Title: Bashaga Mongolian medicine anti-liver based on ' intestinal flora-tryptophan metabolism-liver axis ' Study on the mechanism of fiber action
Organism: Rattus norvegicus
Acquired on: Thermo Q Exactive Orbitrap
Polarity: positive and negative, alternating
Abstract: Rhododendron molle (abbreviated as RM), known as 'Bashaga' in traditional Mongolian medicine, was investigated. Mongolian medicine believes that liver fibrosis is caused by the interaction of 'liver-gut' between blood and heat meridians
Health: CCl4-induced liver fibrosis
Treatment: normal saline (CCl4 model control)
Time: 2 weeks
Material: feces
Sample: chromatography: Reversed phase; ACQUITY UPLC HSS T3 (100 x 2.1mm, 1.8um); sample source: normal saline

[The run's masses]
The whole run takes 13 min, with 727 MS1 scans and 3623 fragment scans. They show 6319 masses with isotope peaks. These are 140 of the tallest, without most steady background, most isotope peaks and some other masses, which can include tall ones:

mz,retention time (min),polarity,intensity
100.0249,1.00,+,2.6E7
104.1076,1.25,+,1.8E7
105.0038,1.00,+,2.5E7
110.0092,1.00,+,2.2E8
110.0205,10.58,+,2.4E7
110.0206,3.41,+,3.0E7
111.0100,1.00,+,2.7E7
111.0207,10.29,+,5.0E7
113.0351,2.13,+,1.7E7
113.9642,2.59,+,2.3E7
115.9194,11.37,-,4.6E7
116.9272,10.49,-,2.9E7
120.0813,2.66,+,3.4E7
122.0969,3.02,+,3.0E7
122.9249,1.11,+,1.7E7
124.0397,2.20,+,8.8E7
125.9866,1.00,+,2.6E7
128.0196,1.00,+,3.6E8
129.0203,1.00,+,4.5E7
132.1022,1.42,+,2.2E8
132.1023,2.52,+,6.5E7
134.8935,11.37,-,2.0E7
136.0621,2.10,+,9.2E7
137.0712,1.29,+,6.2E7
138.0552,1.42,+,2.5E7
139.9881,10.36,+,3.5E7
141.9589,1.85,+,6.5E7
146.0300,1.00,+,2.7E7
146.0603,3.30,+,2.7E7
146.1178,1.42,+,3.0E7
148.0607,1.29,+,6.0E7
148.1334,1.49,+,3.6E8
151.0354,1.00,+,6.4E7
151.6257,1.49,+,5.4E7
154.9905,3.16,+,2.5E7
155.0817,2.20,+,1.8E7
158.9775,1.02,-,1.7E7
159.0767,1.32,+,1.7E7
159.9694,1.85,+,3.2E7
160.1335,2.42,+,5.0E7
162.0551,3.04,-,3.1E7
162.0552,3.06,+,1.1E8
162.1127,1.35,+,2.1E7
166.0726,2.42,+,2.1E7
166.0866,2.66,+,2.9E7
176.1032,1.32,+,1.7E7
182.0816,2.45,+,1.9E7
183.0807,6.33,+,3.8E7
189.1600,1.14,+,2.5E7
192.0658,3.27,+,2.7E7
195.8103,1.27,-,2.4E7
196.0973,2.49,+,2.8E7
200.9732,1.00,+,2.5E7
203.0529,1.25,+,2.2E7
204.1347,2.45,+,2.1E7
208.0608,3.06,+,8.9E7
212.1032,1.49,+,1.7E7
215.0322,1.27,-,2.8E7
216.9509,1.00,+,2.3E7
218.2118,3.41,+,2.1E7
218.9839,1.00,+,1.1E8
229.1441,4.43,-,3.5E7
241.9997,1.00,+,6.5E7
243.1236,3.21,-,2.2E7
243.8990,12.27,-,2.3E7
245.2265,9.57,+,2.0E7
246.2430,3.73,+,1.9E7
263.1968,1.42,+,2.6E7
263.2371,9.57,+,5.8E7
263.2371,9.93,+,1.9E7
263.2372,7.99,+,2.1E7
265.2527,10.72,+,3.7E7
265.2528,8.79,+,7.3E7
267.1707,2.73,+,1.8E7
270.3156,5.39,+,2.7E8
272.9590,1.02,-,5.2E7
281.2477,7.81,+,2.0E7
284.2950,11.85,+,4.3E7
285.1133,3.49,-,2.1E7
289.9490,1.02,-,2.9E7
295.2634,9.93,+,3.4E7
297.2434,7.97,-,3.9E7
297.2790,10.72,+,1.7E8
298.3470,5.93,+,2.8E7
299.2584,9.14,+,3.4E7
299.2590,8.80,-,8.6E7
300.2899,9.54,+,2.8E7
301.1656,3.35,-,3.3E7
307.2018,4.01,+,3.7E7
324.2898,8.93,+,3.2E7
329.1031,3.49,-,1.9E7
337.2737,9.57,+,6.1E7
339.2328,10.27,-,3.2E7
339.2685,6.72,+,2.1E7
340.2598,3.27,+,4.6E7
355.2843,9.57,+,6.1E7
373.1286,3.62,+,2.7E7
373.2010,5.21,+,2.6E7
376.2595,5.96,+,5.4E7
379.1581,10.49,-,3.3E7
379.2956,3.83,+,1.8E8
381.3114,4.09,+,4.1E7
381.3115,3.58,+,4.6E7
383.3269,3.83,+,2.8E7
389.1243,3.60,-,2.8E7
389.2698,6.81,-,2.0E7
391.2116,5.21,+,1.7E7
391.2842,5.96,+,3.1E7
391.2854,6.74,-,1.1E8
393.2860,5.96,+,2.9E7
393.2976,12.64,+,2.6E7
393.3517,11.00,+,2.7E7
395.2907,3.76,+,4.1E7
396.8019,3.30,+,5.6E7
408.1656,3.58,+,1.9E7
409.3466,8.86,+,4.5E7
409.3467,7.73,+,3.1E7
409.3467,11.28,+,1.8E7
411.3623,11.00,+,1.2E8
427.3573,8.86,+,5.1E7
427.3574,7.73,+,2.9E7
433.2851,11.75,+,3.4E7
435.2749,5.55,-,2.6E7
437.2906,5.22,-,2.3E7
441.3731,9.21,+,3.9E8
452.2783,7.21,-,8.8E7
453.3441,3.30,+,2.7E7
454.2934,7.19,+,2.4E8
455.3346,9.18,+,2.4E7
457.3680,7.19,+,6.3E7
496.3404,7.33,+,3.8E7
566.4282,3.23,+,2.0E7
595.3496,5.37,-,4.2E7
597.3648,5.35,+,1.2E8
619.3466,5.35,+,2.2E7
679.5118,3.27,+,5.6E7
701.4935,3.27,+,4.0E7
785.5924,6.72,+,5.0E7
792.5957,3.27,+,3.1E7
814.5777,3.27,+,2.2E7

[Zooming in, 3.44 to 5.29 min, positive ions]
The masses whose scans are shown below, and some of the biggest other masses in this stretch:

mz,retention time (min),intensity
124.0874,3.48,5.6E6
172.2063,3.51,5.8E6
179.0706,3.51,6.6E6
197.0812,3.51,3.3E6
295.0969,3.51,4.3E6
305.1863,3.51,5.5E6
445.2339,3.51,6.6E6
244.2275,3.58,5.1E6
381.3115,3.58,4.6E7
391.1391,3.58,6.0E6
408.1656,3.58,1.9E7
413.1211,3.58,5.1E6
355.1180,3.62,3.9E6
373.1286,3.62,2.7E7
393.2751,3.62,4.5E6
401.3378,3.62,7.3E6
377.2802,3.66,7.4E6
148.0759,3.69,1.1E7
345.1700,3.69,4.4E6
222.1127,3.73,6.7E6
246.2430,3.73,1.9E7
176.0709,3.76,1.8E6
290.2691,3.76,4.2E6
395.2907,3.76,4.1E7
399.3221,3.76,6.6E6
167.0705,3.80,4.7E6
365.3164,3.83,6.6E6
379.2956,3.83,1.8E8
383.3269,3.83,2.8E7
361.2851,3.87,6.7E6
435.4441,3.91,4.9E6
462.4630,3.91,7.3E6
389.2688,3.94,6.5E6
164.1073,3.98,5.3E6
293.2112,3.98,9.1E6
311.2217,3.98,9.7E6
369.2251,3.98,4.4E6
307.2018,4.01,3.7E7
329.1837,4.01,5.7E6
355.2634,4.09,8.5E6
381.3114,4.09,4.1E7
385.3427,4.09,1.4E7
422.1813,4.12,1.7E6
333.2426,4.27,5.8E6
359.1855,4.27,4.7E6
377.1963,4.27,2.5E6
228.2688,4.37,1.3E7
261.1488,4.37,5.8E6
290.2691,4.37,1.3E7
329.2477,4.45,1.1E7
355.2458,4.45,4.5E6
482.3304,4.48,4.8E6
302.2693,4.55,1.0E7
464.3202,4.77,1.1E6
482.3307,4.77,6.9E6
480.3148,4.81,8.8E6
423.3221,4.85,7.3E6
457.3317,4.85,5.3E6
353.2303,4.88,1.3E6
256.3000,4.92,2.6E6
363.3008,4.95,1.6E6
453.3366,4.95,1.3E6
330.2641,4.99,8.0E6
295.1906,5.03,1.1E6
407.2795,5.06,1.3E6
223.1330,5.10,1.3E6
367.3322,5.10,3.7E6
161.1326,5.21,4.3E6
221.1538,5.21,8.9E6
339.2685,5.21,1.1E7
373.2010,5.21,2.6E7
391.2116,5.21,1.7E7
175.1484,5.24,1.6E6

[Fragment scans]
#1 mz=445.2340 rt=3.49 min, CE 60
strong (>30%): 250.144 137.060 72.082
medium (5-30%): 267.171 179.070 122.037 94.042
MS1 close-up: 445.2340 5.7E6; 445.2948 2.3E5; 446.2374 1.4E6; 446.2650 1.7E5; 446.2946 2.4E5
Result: [M+H]+ of C24H32N2O6; best candidate, uncertain: JBIR-94, COc1cc(CCC(=O)NCCCCNC(=O)CCc2ccc(O)c(OC)c2)ccc1O. Likely class: Phenols.
Candidates for C24H32N2O6 [M+H]+, with the chance of each: 0.67 JBIR-94, COc1cc(CCC(=O)NCCCCNC(=O)CCc2ccc(O)c(OC)c2)ccc1O | 0.33 other

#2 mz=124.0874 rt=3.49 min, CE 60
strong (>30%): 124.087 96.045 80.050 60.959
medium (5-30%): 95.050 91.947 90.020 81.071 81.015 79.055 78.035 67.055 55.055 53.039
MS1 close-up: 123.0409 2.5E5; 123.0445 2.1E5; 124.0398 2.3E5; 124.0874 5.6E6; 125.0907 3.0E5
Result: The ion is C6H10N3+. A better scan would help confirm this.

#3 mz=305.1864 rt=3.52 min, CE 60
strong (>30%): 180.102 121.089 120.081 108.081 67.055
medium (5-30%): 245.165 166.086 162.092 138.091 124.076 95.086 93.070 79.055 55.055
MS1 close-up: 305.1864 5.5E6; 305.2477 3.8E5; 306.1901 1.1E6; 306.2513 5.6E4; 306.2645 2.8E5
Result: Tentative composition C17H25N2O3+.

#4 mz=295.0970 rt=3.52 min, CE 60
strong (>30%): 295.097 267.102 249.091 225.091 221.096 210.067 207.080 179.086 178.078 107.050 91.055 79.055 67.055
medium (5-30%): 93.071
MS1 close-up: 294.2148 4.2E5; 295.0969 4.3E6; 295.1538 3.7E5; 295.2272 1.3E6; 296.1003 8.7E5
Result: The ion is C18H15O4+.

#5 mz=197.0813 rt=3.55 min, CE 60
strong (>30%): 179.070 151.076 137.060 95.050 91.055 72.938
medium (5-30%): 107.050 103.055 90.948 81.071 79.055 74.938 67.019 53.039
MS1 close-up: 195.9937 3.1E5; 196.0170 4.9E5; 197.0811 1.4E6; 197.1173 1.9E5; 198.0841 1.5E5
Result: Ion C10H13O4+, likely [M+H]+ of C10H12O4; structure open.
Candidates for C10H12O4 [M+H]+, with the chance of each: 0.26 3-(3-hydroxy-5-methoxyphenyl)propanoic acid, COc1cc(O)cc(CCC(=O)O)c1 | 0.03 Xanthoxylin, COc1cc(O)c(C(C)=O)c(OC)c1 | 0.71 other

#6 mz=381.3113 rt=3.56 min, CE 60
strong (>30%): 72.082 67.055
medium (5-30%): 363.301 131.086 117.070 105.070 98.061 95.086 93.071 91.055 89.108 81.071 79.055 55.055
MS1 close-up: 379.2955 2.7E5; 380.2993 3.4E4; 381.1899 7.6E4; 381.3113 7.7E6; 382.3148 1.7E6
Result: Ion C22H41N2O3+, likely [M+H]+ of C22H40N2O3; structure open.

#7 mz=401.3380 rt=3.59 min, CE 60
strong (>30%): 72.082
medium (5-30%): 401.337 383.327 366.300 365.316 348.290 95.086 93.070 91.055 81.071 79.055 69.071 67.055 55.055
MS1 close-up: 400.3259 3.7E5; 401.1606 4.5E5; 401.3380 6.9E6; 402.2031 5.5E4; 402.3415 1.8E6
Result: Ion C22H45N2O4+, likely [M+H]+ of C22H44N2O4; structure open.

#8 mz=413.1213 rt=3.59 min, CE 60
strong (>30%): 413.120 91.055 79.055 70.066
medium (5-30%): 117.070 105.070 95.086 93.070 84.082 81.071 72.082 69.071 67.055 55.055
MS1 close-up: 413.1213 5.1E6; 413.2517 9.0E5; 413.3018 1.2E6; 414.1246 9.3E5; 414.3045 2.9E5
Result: Low-mass fragments fit 105.070 C8H9+, 91.055 C7H7+, 81.071 C6H9+, 79.055 C6H7+, 70.066 C4H8N+. Possible markers: 91.055 (benzyl or tropylium), 70.066 (proline immonium). Formula: undetermined. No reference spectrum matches.

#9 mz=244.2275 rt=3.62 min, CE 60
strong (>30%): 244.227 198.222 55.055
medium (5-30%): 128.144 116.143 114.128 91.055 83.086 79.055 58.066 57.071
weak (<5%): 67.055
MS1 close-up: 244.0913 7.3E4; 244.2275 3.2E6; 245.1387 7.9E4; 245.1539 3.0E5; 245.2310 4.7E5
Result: Ion C14H30NO2+, likely [M+H]+ of C14H29NO2; structure open. Likely class: Carboxylic acids and derivatives.
Candidates for C14H29NO2 [M+H]+, with the chance of each: 0.08 2-Amino-tetradecanoic acid, CCCCCCCCCCCCC(N)C(=O)O | 0.04 2-(dimethylamino)-2-pentylheptanoic acid, CCCCCC(CCCCC)(C(=O)O)N(C)C | 0.88 other

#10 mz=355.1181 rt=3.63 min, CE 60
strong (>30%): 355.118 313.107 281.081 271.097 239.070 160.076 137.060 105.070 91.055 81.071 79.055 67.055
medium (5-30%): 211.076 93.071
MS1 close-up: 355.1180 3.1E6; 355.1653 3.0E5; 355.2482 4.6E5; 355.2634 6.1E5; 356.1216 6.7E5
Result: Tentative composition C20H19O6+.

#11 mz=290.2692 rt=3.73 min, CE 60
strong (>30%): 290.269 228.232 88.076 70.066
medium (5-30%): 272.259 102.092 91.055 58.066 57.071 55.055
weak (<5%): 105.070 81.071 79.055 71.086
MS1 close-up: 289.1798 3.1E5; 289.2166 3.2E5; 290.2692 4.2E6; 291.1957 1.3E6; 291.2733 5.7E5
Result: Precursor loses H2O to 272.259. The ion is C16H36NO3+. Likely class: Organonitrogen compounds.

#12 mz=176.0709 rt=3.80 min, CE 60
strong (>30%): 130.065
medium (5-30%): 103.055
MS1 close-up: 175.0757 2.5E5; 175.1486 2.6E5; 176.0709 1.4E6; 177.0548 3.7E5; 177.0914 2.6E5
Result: Precursor loses CH2O2 to 130.065. Likely Indole-3-acetic acid, O=C(O)Cc1c[nH]c2ccccc12 (C10H9NO2, [M+H]+). Likely class: Indoles and derivatives.
Candidates for C10H9NO2 [M+H]+, with the chance of each: 0.71 Indole-3-acetic acid, O=C(O)Cc1c[nH]c2ccccc12 | 0.29 other

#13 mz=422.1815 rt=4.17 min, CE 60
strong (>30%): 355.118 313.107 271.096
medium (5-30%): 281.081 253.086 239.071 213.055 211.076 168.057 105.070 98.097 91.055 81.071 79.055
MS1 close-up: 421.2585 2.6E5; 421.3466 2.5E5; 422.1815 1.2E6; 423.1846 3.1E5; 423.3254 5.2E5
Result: Low-mass fragments fit 105.070 C8H9+, 98.097 C6H12N+, 91.055 C7H7+, 81.071 C6H9+, 79.055 C6H7+. Possible markers: 91.055 (benzyl or tropylium). Formula: undetermined. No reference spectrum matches.

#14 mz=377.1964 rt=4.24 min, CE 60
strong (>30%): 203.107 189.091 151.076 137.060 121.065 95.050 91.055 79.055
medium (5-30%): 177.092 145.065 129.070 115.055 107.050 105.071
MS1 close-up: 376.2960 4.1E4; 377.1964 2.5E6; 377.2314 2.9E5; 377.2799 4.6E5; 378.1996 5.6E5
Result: Low-mass fragments fit 129.070 C10H9+, 121.065 C8H9O+, 95.050 C6H7O+, 91.055 C7H7+, 79.055 C6H7+. Possible markers: 91.055 (benzyl or tropylium). Formula: undetermined. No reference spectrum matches.

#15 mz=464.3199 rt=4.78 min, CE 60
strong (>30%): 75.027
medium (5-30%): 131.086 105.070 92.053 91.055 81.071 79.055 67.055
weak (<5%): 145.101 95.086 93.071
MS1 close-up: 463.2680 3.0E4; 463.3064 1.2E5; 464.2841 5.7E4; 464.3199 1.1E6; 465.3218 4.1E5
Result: Tentative composition C27H46NO3S+.

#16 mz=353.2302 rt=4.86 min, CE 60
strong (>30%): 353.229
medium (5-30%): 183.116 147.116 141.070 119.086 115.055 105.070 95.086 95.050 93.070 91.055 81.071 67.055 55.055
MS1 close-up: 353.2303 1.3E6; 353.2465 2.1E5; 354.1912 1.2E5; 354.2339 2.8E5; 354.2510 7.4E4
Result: Low-mass fragments fit 115.055 C9H7+, 105.070 C8H9+, 93.070 C7H9+, 91.055 C7H7+, 67.055 C5H7+. Possible markers: 91.055 (benzyl or tropylium). Tentative formulas, best first: C18H34NaO5+, score 0.66. The first would be C18H34O5 as [M+Na]+. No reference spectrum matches.

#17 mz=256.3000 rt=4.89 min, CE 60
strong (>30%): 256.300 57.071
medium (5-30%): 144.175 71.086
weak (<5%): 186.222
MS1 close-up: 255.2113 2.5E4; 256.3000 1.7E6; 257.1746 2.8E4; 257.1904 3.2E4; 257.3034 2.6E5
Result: The ion is C17H38N+. Likely class: Organonitrogen compounds.

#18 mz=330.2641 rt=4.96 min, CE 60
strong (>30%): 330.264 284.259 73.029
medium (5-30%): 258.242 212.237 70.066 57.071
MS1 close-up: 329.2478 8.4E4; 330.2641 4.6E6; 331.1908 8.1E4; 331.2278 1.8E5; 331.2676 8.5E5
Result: The ion is C18H36NO4+.

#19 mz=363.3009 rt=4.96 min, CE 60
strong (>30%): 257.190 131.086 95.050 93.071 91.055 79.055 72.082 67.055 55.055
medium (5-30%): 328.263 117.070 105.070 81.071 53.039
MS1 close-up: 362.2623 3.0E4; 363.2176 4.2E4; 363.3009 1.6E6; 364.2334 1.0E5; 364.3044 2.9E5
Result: C22H39N2O2+ fits the precursor's mass; [M+H]+ of C22H38N2O2. Structure not assigned.

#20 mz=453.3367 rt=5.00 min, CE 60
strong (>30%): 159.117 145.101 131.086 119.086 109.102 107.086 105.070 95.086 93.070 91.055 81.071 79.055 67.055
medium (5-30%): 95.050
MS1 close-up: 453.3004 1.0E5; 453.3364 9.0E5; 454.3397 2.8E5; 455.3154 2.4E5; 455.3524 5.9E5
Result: The ion is C30H45O3+.

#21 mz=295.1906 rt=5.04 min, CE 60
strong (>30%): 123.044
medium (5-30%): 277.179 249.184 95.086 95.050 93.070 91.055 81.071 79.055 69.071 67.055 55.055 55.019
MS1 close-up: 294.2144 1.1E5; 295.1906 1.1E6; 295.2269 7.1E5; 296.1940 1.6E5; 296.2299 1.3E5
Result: Ion C17H27O4+, likely [M+H]+ of C17H26O4; structure open.
Candidates for C17H26O4 [M+H]+, with the chance of each: 0.12 O=C(O)CCCCCCCCCCc1cc(O)cc(O)c1 (in silico) | 0.04 11-(3,4-dihydroxyphenyl)undecanoic acid, O=C(O)CCCCCCCCCCc1ccc(O)c(O)c1 | 0.03 1-(3,5-dihydroxyphenyl)nonan-2-yl acetate, CCCCCCCC(Cc1cc(O)cc(O)c1)OC(C)=O | 0.81 other

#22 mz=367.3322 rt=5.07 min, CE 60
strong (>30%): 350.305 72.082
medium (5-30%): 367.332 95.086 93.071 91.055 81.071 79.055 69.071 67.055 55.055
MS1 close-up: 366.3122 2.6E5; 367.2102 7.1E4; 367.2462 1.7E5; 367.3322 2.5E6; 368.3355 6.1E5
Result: Ion C22H43N2O2+, likely [M+H]+ of C22H42N2O2; structure open.

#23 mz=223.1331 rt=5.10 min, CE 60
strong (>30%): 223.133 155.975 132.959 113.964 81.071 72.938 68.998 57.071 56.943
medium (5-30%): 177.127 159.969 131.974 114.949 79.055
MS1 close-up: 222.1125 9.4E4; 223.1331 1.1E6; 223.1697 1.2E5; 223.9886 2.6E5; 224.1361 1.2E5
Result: Precursor loses CH2O2 to 177.127. The ion is C13H19O3+.

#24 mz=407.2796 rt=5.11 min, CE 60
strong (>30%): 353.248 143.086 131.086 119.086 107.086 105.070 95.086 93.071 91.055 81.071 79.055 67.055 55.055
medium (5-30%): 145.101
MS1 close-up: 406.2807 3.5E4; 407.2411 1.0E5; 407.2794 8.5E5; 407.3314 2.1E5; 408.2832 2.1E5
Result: The ion is C24H39O5+. Likely class: Steroids and steroid derivatives.

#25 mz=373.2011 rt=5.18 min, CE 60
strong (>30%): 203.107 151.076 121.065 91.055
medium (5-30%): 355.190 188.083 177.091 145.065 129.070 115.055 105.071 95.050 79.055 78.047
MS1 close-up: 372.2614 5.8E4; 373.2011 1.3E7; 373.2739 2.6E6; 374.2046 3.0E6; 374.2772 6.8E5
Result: The ion is C22H29O5+.

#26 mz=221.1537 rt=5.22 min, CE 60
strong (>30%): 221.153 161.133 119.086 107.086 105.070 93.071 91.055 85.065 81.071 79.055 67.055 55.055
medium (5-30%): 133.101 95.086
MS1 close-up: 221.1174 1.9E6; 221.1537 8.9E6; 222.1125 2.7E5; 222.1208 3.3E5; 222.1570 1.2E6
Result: The ion is C14H21O2+.

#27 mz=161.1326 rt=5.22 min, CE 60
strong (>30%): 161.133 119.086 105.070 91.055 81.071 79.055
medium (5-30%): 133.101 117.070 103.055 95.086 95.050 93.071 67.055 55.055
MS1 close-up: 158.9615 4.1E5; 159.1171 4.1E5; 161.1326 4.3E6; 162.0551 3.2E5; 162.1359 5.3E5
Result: Elutes with scan 26, which has this ion among its fragments, so it may be a piece broken off in the ion source. Without that clue: The ion is C12H17+.

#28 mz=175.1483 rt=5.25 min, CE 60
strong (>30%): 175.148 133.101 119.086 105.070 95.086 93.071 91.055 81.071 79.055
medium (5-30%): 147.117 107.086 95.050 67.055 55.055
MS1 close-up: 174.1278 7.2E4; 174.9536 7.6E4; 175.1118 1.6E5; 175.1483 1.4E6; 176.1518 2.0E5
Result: The ion is C13H19+.

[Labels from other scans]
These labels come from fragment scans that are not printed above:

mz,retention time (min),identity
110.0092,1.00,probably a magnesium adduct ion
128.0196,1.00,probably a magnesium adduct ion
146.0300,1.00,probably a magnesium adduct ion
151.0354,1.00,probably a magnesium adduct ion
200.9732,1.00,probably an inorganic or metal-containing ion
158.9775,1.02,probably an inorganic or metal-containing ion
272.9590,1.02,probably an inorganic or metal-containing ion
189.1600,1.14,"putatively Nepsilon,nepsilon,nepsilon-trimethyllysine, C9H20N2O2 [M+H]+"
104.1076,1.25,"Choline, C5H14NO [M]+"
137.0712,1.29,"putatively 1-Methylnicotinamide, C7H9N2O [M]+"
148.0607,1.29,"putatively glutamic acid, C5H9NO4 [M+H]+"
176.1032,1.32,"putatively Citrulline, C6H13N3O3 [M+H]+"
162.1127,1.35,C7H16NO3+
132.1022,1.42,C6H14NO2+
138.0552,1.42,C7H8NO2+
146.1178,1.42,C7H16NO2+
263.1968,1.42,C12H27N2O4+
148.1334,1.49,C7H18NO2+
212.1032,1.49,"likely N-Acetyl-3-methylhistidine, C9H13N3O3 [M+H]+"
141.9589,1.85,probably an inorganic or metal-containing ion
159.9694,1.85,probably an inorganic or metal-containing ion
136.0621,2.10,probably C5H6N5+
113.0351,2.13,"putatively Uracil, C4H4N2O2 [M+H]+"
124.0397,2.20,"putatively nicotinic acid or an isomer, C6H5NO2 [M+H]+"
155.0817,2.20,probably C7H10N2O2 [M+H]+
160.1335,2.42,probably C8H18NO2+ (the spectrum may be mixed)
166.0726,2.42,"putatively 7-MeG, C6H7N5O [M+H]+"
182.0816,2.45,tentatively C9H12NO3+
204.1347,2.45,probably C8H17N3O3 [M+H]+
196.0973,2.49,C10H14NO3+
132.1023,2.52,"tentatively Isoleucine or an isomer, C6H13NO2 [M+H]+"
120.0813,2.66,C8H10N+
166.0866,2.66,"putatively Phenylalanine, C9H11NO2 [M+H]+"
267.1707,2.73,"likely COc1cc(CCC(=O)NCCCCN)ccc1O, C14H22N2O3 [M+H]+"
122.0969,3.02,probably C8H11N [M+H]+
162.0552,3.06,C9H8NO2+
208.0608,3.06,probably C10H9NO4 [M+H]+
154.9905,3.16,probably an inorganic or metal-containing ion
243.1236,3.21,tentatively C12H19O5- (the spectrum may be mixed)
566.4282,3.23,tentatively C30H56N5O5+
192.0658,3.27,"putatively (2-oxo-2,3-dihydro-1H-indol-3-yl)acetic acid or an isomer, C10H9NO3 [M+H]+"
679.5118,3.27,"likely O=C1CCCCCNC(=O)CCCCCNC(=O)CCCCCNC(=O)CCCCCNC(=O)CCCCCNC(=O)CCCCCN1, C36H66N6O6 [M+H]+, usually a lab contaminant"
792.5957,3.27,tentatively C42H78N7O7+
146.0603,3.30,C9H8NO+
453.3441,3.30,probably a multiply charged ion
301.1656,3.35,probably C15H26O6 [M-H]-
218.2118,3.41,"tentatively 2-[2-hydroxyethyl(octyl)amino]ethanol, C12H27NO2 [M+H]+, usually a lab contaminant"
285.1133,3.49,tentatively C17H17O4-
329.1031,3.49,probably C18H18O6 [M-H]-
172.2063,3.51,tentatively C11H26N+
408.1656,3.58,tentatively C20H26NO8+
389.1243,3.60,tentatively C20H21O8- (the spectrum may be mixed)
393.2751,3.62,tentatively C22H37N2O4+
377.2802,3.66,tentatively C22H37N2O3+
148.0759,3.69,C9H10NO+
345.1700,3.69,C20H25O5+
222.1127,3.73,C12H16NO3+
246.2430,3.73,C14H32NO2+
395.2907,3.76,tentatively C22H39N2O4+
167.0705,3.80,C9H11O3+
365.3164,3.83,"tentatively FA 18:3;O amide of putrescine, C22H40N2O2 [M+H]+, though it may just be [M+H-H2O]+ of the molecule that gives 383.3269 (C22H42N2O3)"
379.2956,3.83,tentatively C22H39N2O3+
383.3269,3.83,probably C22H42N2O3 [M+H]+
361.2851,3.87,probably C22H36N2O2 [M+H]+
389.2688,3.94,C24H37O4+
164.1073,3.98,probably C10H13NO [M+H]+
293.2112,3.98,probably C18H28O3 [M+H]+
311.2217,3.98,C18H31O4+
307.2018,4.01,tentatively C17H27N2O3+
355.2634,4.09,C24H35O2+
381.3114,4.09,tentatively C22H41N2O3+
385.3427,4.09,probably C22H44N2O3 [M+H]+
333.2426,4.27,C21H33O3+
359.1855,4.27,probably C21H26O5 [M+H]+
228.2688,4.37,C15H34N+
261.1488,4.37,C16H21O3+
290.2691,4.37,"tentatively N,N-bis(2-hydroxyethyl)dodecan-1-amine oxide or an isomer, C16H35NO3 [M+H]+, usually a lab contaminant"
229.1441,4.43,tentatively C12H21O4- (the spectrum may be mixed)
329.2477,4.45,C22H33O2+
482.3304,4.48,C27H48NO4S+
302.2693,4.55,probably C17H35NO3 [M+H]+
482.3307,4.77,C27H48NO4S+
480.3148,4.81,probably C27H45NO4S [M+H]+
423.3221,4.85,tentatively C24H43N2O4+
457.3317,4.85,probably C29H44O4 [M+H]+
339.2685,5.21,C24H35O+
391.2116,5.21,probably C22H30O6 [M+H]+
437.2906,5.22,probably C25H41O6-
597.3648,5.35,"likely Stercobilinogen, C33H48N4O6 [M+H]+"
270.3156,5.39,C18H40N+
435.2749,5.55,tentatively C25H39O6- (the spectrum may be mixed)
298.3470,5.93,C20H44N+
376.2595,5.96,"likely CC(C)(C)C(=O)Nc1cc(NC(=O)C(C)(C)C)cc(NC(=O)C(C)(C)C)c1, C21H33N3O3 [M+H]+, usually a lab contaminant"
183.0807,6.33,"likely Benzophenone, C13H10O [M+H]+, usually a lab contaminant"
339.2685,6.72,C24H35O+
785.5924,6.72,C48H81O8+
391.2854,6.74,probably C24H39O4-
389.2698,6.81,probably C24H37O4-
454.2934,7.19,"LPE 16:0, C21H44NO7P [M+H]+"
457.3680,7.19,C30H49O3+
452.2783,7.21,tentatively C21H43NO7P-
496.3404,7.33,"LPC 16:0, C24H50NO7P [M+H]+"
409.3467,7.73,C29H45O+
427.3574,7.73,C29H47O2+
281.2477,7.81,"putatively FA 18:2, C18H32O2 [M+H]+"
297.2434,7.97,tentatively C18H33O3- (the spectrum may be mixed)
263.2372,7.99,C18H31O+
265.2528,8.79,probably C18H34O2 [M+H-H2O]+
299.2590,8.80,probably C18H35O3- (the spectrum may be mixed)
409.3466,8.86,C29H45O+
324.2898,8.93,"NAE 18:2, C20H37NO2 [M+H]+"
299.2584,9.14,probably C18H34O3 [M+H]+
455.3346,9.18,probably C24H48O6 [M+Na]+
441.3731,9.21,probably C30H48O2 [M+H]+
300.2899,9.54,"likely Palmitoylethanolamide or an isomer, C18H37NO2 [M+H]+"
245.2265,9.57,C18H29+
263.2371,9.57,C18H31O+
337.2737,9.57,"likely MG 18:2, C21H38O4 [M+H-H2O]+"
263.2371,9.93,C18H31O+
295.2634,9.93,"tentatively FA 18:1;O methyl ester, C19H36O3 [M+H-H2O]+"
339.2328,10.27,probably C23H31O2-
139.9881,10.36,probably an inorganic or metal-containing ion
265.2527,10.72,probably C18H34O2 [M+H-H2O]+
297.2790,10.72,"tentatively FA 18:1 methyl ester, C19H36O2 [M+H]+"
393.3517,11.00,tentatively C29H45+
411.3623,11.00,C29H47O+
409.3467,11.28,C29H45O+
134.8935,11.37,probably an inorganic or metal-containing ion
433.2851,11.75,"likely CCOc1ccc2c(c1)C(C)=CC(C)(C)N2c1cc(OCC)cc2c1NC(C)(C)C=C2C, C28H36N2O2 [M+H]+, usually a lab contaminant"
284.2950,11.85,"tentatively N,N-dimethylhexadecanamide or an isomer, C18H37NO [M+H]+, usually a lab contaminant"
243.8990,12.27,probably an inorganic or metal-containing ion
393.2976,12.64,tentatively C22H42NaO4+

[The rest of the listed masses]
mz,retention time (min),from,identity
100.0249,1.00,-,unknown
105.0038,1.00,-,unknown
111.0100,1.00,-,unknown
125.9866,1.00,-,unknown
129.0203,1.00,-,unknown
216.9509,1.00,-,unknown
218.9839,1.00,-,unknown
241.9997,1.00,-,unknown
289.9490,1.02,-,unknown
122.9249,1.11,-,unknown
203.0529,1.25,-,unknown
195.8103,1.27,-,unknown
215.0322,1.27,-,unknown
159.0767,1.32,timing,probably [M+H-NH3]+ of the molecule that gives 176.1032 (putatively Citrulline)
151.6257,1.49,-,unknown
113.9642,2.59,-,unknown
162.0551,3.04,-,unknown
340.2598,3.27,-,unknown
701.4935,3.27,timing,"probably [M+Na]+ of the molecule that gives 679.5118 (C36H66N6O6), usually a lab contaminant"
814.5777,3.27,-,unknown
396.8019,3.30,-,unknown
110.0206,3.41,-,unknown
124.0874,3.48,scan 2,probably C6H10N3+
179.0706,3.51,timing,probably [M+H-H2O]+ of the molecule that gives 197.0812 (C10H12O4)
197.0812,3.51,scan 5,probably C10H12O4 [M+H]+
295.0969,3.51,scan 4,C18H15O4+
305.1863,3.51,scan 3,tentatively C17H25N2O3+
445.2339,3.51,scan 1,"tentatively JBIR-94, C24H32N2O6 [M+H]+"
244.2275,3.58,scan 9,probably C14H29NO2 [M+H]+
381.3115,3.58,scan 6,probably C22H40N2O3 [M+H]+
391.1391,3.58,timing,probably [M+H]+ of the molecule that gives 408.1656 (tentatively C20H22O8)
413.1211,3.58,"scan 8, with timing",probably [M+Na]+ of the molecule that gives 408.1656 (tentatively C20H22O8)
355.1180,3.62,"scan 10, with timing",probably [M+H-2H2O]+ of the molecule that gives 408.1656 (tentatively C20H22O8)
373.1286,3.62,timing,probably [M+H-H2O]+ of the molecule that gives 408.1656 (tentatively C20H22O8)
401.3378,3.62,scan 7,probably C22H44N2O4 [M+H]+
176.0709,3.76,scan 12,"likely Indole-3-acetic acid, C10H9NO2 [M+H]+"
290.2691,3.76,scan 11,C16H36NO3+
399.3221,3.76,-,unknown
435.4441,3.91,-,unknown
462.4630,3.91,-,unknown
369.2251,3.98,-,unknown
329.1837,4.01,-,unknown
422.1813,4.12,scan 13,unknown
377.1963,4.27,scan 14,unknown
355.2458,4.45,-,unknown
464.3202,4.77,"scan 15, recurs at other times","tentatively C27H46NO3S+ (perhaps background, or a peak's tail)"
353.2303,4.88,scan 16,unknown
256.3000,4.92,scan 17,C17H38N+
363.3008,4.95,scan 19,probably C22H38N2O2 [M+H]+
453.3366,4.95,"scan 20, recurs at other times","C30H45O3+ (perhaps background, or a peak's tail)"
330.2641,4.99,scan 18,C18H36NO4+
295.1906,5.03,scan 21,probably C17H26O4 [M+H]+
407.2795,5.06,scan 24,C24H39O5+
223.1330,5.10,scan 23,probably C13H19O3+
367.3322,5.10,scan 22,probably C22H42N2O2 [M+H]+
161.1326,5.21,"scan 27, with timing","C12H17+, probably an in-source fragment of the molecule that gives 221.1538 (C14H21O2+)"
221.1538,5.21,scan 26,C14H21O2+
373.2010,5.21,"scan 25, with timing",probably [M+H-H2O]+ of the molecule that gives 391.2116 (C22H30O6)
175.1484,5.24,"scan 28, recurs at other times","C13H19+ (perhaps background, or a peak's tail)"
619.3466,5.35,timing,probably [M+Na]+ of the molecule that gives 597.3648 (likely Stercobilinogen)
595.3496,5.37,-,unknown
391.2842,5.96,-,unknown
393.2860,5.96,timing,"probably [M+NH4]+ of the molecule that gives 376.2595 (C21H33N3O3), usually a lab contaminant"
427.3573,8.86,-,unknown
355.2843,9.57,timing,probably [M+H]+ of the molecule that gives 337.2737 (likely MG 18:2)
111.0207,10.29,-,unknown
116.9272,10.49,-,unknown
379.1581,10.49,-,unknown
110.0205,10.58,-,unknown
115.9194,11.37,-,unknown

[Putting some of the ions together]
- At 1.32 min, 2 masses probably come from one molecule, putatively Citrulline (C6H13N3O3): 176.1032 [M+H]+ and 159.0767 [M+H-NH3]+.
- At 3.27 min, 2 masses probably come from one molecule, likely O=C1CCCCCNC(=O)CCCCCNC(=O)CCCCCNC(=O)CCCCCNC(=O)CCCCCNC(=O)CCCCCN1 (C36H66N6O6), usually a lab contaminant: 679.5118 [M+H]+ and 701.4935 [M+Na]+.
- At 3.51 min, 2 masses probably come from one molecule, C10H12O4: 197.0812 [M+H]+ and 179.0706 [M+H-H2O]+.
- At 3.58 min, 5 masses probably come from one molecule, C20H22O8: 408.1656 [M+NH4]+, 391.1391 [M+H]+, 413.1211 [M+Na]+, 373.1286 [M+H-H2O]+ and 355.1180 [M+H-2H2O]+.
- At 5.21 min, 2 masses probably come from one molecule, C22H30O6: 391.2116 [M+H]+ and 373.2010 [M+H-H2O]+.
- At 5.35 min, 2 masses probably come from one molecule, likely Stercobilinogen (C33H48N4O6): 597.3648 [M+H]+ and 619.3466 [M+Na]+.
- At 5.96 min, 2 masses probably come from one molecule, likely CC(C)(C)C(=O)Nc1cc(NC(=O)C(C)(C)C)cc(NC(=O)C(C)(C)C)c1 (C21H33N3O3), usually a lab contaminant: 376.2595 [M+H]+ and 393.2860 [M+NH4]+.
- At 9.57 min, 2 masses probably come from one molecule, likely MG 18:2 (C21H38O4): 337.2737 [M+H-H2O]+ and 355.2843 [M+H]+.